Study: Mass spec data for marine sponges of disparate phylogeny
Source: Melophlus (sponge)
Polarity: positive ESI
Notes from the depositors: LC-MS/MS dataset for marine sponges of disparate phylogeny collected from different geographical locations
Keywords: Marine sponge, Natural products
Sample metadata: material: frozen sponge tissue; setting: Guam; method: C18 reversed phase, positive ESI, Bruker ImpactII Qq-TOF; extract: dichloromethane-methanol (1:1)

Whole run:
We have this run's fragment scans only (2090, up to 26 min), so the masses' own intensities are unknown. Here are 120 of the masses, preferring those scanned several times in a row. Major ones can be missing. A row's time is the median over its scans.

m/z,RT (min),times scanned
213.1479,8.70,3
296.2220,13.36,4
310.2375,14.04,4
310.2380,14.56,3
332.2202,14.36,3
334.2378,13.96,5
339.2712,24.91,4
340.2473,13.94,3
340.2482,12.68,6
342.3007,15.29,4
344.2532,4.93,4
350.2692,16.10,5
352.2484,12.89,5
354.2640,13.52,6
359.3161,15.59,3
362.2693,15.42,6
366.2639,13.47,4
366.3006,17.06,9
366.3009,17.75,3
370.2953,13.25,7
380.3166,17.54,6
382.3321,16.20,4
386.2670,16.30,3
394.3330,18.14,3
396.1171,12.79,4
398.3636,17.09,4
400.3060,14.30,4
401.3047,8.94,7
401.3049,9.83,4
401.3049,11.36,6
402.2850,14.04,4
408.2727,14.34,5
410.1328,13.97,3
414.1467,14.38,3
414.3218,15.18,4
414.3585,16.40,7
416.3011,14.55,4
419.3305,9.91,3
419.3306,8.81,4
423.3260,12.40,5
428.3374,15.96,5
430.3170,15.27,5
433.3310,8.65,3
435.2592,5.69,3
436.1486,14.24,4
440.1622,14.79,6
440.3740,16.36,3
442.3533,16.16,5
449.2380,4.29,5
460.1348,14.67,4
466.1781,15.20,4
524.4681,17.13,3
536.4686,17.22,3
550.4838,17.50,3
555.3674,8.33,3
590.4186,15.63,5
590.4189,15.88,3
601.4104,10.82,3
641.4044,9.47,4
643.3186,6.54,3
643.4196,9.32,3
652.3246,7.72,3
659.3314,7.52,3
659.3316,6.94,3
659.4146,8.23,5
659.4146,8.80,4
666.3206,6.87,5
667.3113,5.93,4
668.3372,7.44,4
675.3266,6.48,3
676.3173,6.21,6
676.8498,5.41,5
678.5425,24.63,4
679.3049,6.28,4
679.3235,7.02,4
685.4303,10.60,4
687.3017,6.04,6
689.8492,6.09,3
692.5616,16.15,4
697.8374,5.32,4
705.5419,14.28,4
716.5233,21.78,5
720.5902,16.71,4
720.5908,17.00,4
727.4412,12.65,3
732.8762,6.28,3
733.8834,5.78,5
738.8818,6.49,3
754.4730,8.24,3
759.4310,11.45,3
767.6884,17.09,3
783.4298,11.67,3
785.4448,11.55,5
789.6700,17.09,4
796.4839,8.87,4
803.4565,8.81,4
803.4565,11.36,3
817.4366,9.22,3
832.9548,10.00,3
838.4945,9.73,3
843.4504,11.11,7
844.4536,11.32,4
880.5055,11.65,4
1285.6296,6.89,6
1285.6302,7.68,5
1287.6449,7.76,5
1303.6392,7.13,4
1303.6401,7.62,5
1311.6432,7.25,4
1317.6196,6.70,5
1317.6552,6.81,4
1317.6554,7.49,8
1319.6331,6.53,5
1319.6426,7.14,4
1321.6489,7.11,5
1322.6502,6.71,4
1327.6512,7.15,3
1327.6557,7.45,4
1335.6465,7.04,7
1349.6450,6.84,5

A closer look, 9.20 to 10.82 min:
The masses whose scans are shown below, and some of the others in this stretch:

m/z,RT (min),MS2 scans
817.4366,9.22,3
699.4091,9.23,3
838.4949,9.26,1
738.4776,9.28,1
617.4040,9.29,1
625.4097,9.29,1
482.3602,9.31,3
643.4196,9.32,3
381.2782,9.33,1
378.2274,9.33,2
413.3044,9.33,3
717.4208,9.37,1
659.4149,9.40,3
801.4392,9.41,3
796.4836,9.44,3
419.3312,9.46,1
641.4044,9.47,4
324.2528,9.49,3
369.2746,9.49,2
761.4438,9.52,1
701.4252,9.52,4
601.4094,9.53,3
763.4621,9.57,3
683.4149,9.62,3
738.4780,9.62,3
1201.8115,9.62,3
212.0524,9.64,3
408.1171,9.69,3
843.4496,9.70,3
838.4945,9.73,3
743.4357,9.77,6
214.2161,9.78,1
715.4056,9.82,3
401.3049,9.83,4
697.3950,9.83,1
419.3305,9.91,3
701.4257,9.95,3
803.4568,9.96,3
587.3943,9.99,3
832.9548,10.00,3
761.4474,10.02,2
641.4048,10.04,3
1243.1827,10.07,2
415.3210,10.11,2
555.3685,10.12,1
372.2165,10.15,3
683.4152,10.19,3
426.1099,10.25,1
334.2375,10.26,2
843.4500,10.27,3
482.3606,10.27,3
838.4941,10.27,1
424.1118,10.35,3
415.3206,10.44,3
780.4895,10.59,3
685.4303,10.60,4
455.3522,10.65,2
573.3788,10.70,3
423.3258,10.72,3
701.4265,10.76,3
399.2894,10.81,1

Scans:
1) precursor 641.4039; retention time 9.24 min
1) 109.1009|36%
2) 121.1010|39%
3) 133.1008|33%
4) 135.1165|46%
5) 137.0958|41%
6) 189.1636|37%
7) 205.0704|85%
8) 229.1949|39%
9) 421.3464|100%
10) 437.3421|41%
Tentative composition C38H57O8+.
Assigned peaks: 421.3464 = C30H45O+; 229.1949 = C17H25+; 205.0704 = C8H13O6+; 189.1636 = C14H21+; 137.0958 = C9H13O+; 135.1165 = C10H15+; 133.1008 = C10H13+; 121.1010 = C9H13+; 109.1009 = C8H13+

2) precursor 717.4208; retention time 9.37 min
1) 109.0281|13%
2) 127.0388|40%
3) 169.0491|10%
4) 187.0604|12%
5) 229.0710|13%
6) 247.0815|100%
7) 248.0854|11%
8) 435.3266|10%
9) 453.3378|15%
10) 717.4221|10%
Likely formula C40H60O11 ([M+H]+, ion C40H61O11+).
Assigned peaks: 717.4221 = C40H61O11+ (precursor); 247.0815 = C10H15O7+; 229.0710 = C10H13O6+; 187.0604 = C8H11O5+; 169.0491 = C8H9O4+; 127.0388 = C6H7O3+; 109.0281 = C6H5O2+

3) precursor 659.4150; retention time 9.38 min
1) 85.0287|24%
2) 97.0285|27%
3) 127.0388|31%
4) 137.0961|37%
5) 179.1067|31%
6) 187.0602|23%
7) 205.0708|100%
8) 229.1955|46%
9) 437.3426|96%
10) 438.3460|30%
Likely formula C38H58O9 ([M+H]+, ion C38H59O9+).
Assigned peaks: 229.1955 = C17H25+; 205.0708 = C8H13O6+; 187.0602 = C8H11O5+; 179.1067 = C11H15O2+; 137.0961 = C9H13O+; 127.0388 = C6H7O3+; 97.0285 = C5H5O2+; 85.0287 = C4H5O2+

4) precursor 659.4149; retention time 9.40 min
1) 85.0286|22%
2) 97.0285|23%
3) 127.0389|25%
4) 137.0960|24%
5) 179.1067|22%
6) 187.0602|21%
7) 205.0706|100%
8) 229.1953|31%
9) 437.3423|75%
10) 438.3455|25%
Likely formula C38H58O9 ([M+H]+, ion C38H59O9+).
Assigned peaks: 229.1953 = C17H25+; 205.0706 = C8H13O6+; 187.0602 = C8H11O5+; 179.1067 = C11H15O2+; 137.0960 = C9H13O+; 127.0389 = C6H7O3+; 97.0285 = C5H5O2+; 85.0286 = C4H5O2+

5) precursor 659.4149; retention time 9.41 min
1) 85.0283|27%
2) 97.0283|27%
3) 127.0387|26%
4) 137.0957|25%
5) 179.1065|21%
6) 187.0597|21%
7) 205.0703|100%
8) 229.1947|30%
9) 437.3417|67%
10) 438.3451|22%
Likely formula C38H58O9 ([M+H]+, ion C38H59O9+).
Assigned peaks: 437.3417 = C30H45O2+; 229.1947 = C17H25+; 205.0703 = C8H13O6+; 187.0597 = C8H11O5+; 179.1065 = C11H15O2+; 137.0957 = C9H13O+; 127.0387 = C6H7O3+; 97.0283 = C5H5O2+; 85.0283 = C4H5O2+

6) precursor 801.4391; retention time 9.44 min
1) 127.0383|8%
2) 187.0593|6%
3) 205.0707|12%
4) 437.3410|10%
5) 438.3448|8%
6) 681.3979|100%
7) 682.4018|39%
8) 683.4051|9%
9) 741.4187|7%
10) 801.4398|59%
Likely formula C42H66O13 ([M+Na]+, ion C42H66NaO13+).
Assigned peaks: 801.4398 = C42H66NaO13+ (precursor); 205.0707 = C8H13O6+; 187.0593 = C8H11O5+; 127.0383 = C6H7O3+

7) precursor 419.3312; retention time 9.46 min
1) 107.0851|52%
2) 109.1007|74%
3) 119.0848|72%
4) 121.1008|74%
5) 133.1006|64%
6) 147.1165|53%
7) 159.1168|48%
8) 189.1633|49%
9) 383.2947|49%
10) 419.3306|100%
Tentative composition C30H43O+.
Assigned peaks: 419.3306 = C30H43O+ (precursor); 189.1633 = C14H21+; 159.1168 = C12H15+; 147.1165 = C11H15+; 133.1006 = C10H13+; 121.1008 = C9H13+; 119.0848 = C9H11+; 109.1007 = C8H13+; 107.0851 = C8H11+

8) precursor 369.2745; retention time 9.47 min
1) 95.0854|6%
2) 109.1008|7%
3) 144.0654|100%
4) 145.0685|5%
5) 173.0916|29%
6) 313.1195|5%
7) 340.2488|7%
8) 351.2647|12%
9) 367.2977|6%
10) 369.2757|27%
Tentative composition C20H37N2O4+.
Assigned peaks: 369.2757 = C20H37N2O4+ (precursor); 351.2647 = C20H35N2O3+ (loss of H2O); 340.2488 = C19H34NO4+ (loss of CH3N); 173.0916 = C7H13N2O3+; 144.0654 = C6H10NO3+; 109.1008 = C8H13+; 95.0854 = C7H11+

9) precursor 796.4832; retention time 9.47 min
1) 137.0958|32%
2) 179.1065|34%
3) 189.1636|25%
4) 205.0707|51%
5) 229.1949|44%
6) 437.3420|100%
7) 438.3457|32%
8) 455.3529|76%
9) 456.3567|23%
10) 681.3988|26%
Comes out with scan 6, and together they fit one molecule, C42H66O13, as [M+Na]+ there and [M+NH4]+ here. So this ion is probably C42H70NO13+.
Assigned peaks: 681.3988 = C40H57O9+; 455.3529 = C30H47O3+; 229.1949 = C17H25+; 205.0707 = C8H13O6+; 189.1636 = C14H21+; 179.1065 = C11H15O2+; 137.0958 = C9H13O+

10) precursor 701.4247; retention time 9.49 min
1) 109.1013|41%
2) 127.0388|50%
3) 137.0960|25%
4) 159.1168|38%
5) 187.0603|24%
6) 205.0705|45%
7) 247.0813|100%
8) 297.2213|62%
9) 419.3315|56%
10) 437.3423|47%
Ion formula C40H61O10+; adduct and structure open.
Assigned peaks: 419.3315 = C30H43O+; 297.2213 = C21H29O+; 247.0813 = C10H15O7+; 205.0705 = C8H13O6+; 187.0603 = C8H11O5+; 159.1168 = C12H15+; 137.0960 = C9H13O+; 127.0388 = C6H7O3+; 109.1013 = C8H13+

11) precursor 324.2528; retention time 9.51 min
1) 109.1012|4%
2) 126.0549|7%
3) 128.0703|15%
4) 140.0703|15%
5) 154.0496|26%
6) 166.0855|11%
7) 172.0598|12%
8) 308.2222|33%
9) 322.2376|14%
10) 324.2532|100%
Likely formula C19H33NO3 ([M+H]+, ion C19H34NO3+). Likely class: Pyrrolidines.
Assigned peaks: 324.2532 = C19H34NO3+ (precursor); 308.2222 = C18H30NO3+ (loss of CH4); 166.0855 = C9H12NO2+; 154.0496 = C7H8NO3+; 140.0703 = C7H10NO2+; 128.0703 = C6H10NO2+; 109.1012 = C8H13+
Chance of each structure for C19H33NO3 [M+H]+: 0.15 Melophlin O, CCC(C)CCCCCCCCC(O)=C1C(=O)C(C)N(C)C1=O; 0.12 Melophlin N, CC(C)CCCCCCCCCC(O)=C1C(=O)C(C)N(C)C1=O; 0.09 Melophlin C, CCCCCCCC(C)CCCC(O)=C1C(=O)C(C)N(C)C1=O; 0.06 melophlin B, CCCCCCCCC(C)CCC(O)=C1C(=O)C(C)N(C)C1=O; 0.58 other

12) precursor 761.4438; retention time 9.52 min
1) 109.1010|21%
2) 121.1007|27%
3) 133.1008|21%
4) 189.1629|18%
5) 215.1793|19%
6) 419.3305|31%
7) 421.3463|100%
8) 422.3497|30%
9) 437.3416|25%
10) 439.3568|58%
Tentative composition C42H65O12+.
Assigned peaks: 439.3568 = C30H47O2+; 437.3416 = C30H45O2+; 421.3463 = C30H45O+; 419.3305 = C30H43O+; 215.1793 = C16H23+; 189.1629 = C14H21+; 133.1008 = C10H13+; 121.1007 = C9H13+; 109.1010 = C8H13+

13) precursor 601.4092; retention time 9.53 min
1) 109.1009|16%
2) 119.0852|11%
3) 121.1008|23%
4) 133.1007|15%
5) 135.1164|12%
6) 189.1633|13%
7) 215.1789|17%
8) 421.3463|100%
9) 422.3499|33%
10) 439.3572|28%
Ion formula C36H57O7+; adduct and structure open.
Assigned peaks: 439.3572 = C30H47O2+; 421.3463 = C30H45O+; 215.1789 = C16H23+; 189.1633 = C14H21+; 135.1164 = C10H15+; 133.1007 = C10H13+; 121.1008 = C9H13+; 119.0852 = C9H11+; 109.1009 = C8H13+

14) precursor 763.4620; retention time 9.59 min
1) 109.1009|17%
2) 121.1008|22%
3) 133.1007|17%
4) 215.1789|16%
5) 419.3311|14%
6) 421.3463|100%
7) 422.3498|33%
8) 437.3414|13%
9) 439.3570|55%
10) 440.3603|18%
Ion formula C42H67O12+; adduct and structure open.
Assigned peaks: 439.3570 = C30H47O2+; 437.3414 = C30H45O2+; 421.3463 = C30H45O+; 419.3311 = C30H43O+; 215.1789 = C16H23+; 133.1007 = C10H13+; 121.1008 = C9H13+; 109.1009 = C8H13+

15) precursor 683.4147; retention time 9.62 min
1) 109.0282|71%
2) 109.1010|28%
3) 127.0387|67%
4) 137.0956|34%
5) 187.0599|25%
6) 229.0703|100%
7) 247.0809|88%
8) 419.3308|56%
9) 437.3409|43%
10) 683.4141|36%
Tentative composition C40H59O9+.
Assigned peaks: 683.4141 = C40H59O9+ (precursor); 437.3409 = C30H45O2+; 419.3308 = C30H43O+; 247.0809 = C10H15O7+; 229.0703 = C10H13O6+; 187.0599 = C8H11O5+; 137.0956 = C9H13O+; 127.0387 = C6H7O3+; 109.1010 = C8H13+; 109.0282 = C6H5O2+

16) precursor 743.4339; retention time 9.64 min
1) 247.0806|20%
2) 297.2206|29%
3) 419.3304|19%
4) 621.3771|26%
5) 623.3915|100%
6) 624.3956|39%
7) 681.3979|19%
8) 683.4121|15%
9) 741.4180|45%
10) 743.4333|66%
Likely formula C40H64O11 ([M+Na]+, ion C40H64NaO11+). This ion alone may not settle the call.
Assigned peaks: 743.4333 = C40H64NaO11+ (precursor); 683.4121 = C38H60NaO9+ (loss of C2H4O2)

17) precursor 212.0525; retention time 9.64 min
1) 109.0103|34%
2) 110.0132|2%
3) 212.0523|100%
Ion formula C13H10NS+; adduct and structure open. Likely class: Benzothiazoles.
Assigned peaks: 212.0523 = C13H10NS+ (precursor); 109.0103 = C6H5S+

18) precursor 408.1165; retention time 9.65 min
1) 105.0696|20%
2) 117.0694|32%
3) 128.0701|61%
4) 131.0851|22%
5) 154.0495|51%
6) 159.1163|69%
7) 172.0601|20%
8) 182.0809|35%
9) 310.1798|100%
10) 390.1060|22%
Neutral losses: H2O to 390.1060. No formula scored well. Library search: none.

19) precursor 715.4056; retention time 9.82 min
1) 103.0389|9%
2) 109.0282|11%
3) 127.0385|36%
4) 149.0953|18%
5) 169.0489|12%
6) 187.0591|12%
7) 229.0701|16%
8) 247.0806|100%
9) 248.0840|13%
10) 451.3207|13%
Tentative composition C40H59O11+.
Assigned peaks: 451.3207 = C30H43O3+; 247.0806 = C10H15O7+; 229.0701 = C10H13O6+; 187.0591 = C8H11O5+; 169.0489 = C8H9O4+; 149.0953 = C10H13O+; 127.0385 = C6H7O3+; 109.0282 = C6H5O2+; 103.0389 = C4H7O3+

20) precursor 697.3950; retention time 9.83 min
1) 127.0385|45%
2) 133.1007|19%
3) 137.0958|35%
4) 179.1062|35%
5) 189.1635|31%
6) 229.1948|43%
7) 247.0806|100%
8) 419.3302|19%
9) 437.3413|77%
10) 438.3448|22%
Formula candidates: C40H57O10+, score 0.12. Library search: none.

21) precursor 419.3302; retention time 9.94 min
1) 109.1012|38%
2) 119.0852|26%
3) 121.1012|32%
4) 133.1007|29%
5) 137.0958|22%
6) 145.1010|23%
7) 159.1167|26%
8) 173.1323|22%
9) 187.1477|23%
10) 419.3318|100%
Tentative composition C30H43O+.
Assigned peaks: 419.3318 = C30H43O+ (precursor); 187.1477 = C14H19+; 173.1323 = C13H17+; 159.1167 = C12H15+; 145.1010 = C11H13+; 137.0958 = C9H13O+; 133.1007 = C10H13+; 121.1012 = C9H13+; 119.0852 = C9H11+; 109.1012 = C8H13+

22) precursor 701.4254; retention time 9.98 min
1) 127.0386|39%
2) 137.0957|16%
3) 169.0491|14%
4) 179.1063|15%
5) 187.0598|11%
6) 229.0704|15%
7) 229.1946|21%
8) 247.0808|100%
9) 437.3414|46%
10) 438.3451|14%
Likely formula C40H60O10 ([M+H]+, ion C40H61O10+).
Assigned peaks: 437.3414 = C30H45O2+; 247.0808 = C10H15O7+; 229.1946 = C17H25+; 229.0704 = C10H13O6+; 187.0598 = C8H11O5+; 179.1063 = C11H15O2+; 169.0491 = C8H9O4+; 137.0957 = C9H13O+; 127.0386 = C6H7O3+

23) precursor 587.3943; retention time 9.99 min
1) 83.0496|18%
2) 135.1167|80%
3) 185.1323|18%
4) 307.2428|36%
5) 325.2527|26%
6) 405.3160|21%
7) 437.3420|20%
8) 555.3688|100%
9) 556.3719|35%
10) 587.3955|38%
Tentative composition C35H55O7+.
Assigned peaks: 587.3955 = C35H55O7+ (precursor); 555.3688 = C34H51O6+ (loss of CH4O); 405.3160 = C29H41O+; 325.2527 = C23H33O+; 307.2428 = C23H31+; 185.1323 = C14H17+; 135.1167 = C10H15+; 83.0496 = C5H7O+

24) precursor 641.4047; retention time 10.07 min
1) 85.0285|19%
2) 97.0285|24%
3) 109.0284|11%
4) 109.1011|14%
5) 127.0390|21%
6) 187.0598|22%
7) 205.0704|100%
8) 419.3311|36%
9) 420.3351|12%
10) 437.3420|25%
Tentative composition C38H57O8+.
Assigned peaks: 419.3311 = C30H43O+; 205.0704 = C8H13O6+; 187.0598 = C8H11O5+; 127.0390 = C6H7O3+; 109.1011 = C8H13+; 109.0284 = C6H5O2+; 97.0285 = C5H5O2+; 85.0285 = C4H5O2+

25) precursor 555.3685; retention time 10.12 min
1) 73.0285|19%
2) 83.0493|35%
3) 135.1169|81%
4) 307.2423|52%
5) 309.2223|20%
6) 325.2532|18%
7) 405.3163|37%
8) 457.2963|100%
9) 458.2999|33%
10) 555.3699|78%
Tentative composition C34H51O6+.
Assigned peaks: 555.3699 = C34H51O6+ (precursor); 457.2963 = C28H41O5+ (loss of C6H10O); 325.2532 = C23H33O+; 309.2223 = C22H29O+; 307.2423 = C23H31+; 135.1169 = C10H15+; 83.0493 = C5H7O+; 73.0285 = C3H5O2+

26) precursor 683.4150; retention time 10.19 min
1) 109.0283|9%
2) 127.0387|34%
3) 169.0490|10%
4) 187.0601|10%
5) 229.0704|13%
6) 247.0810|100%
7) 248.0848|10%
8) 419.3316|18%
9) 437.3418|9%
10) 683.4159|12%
Tentative composition C40H59O9+.
Assigned peaks: 683.4159 = C40H59O9+ (precursor); 437.3418 = C30H45O2+; 247.0810 = C10H15O7+; 229.0704 = C10H13O6+; 187.0601 = C8H11O5+; 169.0490 = C8H9O4+; 127.0387 = C6H7O3+; 109.0283 = C6H5O2+

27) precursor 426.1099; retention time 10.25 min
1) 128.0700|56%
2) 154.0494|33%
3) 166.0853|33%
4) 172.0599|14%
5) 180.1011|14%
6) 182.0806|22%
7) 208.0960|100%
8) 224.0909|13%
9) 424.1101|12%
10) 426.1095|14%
Formula candidates: C21H20N3O5S+, score 0.22. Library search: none.

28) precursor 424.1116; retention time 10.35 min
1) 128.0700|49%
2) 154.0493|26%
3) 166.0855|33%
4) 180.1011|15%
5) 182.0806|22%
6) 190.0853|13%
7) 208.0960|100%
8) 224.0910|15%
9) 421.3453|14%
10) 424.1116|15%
Formula candidates: C21H18N3O7+, score 0.24; C19H19N3NaO7+, score 0.15; C20H27BrNO4+, score 0.08. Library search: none.

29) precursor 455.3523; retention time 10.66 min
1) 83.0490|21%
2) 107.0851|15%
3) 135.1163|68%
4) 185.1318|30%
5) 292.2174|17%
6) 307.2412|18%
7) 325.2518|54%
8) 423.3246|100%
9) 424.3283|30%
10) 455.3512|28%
Ion formula C30H47O3+; adduct and structure open.
Assigned peaks: 455.3512 = C30H47O3+ (precursor); 423.3246 = C29H43O2+ (loss of CH4O); 325.2518 = C23H33O+; 307.2412 = C23H31+; 185.1318 = C14H17+; 135.1163 = C10H15+; 107.0851 = C8H11+; 83.0490 = C5H7O+

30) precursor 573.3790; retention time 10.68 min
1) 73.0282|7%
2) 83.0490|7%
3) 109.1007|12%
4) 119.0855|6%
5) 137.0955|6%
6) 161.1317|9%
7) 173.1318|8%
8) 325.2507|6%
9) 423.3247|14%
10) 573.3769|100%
Likely formula C34H52O7 ([M+H]+, ion C34H53O7+).
Assigned peaks: 573.3769 = C34H53O7+ (precursor); 423.3247 = C29H43O2+; 325.2507 = C23H33O+; 173.1318 = C13H17+; 161.1317 = C12H17+; 137.0955 = C9H13O+; 119.0855 = C9H11+; 109.1007 = C8H13+; 83.0490 = C5H7O+; 73.0282 = C3H5O2+

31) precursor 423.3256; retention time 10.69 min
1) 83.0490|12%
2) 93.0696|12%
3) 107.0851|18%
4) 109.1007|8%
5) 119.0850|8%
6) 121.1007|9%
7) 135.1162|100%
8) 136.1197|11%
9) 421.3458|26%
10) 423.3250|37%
Likely formula C29H42O2 ([M+H]+, ion C29H43O2+).
Assigned peaks: 423.3250 = C29H43O2+ (precursor); 135.1162 = C10H15+; 121.1007 = C9H13+; 119.0850 = C9H11+; 109.1007 = C8H13+; 107.0851 = C8H11+; 93.0696 = C7H9+; 83.0490 = C5H7O+

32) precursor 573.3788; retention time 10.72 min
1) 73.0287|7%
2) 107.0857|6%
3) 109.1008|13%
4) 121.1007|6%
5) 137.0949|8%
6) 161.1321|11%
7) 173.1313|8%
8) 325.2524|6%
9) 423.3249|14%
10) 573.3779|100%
Likely formula C34H52O7 ([M+H]+, ion C34H53O7+).
Assigned peaks: 573.3779 = C34H53O7+ (precursor); 423.3249 = C29H43O2+; 325.2524 = C23H33O+; 173.1313 = C13H17+; 161.1321 = C12H17+; 137.0949 = C9H13O+; 121.1007 = C9H13+; 109.1008 = C8H13+; 107.0857 = C8H11+; 73.0287 = C3H5O2+

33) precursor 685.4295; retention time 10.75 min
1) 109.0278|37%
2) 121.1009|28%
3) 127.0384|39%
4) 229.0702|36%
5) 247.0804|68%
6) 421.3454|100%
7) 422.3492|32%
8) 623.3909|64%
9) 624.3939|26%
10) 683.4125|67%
Ion formula C40H61O9+; adduct and structure open.
Assigned peaks: 623.3909 = C38H55O7+ (loss of C2H6O2); 421.3454 = C30H45O+; 247.0804 = C10H15O7+; 229.0702 = C10H13O6+; 127.0384 = C6H7O3+; 121.1009 = C9H13+; 109.0278 = C6H5O2+

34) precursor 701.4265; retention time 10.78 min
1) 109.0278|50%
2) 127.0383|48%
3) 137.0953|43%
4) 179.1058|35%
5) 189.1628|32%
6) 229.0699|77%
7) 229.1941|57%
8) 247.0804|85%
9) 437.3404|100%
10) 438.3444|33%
Likely formula C40H60O10 ([M+H]+, ion C40H61O10+).
Assigned peaks: 437.3404 = C30H45O2+; 247.0804 = C10H15O7+; 229.1941 = C17H25+; 229.0699 = C10H13O6+; 189.1628 = C14H21+; 179.1058 = C11H15O2+; 137.0953 = C9H13O+; 127.0383 = C6H7O3+; 109.0278 = C6H5O2+

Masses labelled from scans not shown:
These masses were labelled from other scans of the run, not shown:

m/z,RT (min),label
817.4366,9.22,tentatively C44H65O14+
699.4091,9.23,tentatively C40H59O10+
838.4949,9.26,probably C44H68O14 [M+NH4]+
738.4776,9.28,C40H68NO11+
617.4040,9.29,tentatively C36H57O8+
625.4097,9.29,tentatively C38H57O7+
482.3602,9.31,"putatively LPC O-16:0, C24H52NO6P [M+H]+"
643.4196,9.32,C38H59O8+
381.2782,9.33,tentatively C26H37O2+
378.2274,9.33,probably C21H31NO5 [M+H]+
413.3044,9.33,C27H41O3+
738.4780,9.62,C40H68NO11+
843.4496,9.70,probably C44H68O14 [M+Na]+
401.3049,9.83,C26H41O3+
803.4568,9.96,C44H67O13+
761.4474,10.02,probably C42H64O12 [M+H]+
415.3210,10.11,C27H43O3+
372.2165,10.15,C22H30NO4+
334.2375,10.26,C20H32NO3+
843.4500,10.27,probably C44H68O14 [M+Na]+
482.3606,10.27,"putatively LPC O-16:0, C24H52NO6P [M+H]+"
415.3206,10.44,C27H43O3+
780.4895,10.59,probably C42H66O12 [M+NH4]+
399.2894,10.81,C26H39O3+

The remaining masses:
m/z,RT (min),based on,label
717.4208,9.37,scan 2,probably C40H60O11 [M+H]+
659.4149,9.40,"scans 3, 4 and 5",probably C38H58O9 [M+H]+
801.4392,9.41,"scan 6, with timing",probably [M+Na]+ of the molecule that gives 796.4836 (C42H66O13)
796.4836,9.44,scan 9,probably C42H66O13 [M+NH4]+
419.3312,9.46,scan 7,tentatively C30H43O+
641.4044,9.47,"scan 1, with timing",probably [M+H-H2O]+ of the molecule that gives 659.4149 (C38H58O9)
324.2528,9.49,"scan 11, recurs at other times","probably C19H33NO3 [M+H]+ (perhaps background, or a peak's tail)"
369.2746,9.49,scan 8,tentatively C20H37N2O4+
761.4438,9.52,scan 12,tentatively C42H65O12+
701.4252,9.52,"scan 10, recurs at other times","C40H61O10+ (perhaps background, or a peak's tail)"
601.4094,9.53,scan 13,C36H57O7+
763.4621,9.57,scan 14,C42H67O12+
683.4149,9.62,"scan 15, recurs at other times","tentatively C40H59O9+ (perhaps background, or a peak's tail)"
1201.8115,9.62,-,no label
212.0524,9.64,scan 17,C13H10NS+
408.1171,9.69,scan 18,no label
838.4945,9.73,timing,probably [M+NH4]+ of the molecule that gives 843.4496 (C44H68O14)
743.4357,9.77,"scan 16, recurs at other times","probably C40H64O11 [M+Na]+ (perhaps background, or a peak's tail)"
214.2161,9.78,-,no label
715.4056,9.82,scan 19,tentatively C40H59O11+
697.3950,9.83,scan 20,no label
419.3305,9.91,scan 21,tentatively C30H43O+
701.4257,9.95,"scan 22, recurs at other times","probably C40H60O10 [M+H]+ (perhaps background, or a peak's tail)"
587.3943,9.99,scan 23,tentatively C35H55O7+
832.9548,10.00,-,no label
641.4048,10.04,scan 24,tentatively C38H57O8+
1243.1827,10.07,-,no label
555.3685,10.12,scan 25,tentatively C34H51O6+
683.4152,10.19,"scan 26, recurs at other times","tentatively C40H59O9+ (perhaps background, or a peak's tail)"
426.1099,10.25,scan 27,no label
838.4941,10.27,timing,probably [M+NH4]+ of the molecule that gives 843.4500 (C44H68O14)
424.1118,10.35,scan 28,no label
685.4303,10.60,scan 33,C40H61O9+
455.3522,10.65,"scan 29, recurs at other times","C30H47O3+ (perhaps background, or a peak's tail)"
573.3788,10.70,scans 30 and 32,probably C34H52O7 [M+H]+
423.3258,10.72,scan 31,probably C29H42O2 [M+H]+
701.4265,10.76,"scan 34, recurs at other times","probably C40H60O10 [M+H]+ (perhaps background, or a peak's tail)"

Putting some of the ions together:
- At 9.40 min, 2 masses probably come from one molecule, C38H58O9: 659.4149 [M+H]+ and 641.4044 [M+H-H2O]+.
- At 9.44 min, 2 masses probably come from one molecule, C42H66O13: 796.4836 [M+NH4]+ and 801.4392 [M+Na]+.
- At 9.70 min, 2 masses probably come from one molecule, C44H68O14: 843.4496 [M+Na]+ and 838.4945 [M+NH4]+.
- At 10.27 min, 2 masses probably come from one molecule, C44H68O14: 843.4500 [M+Na]+ and 838.4941 [M+NH4]+.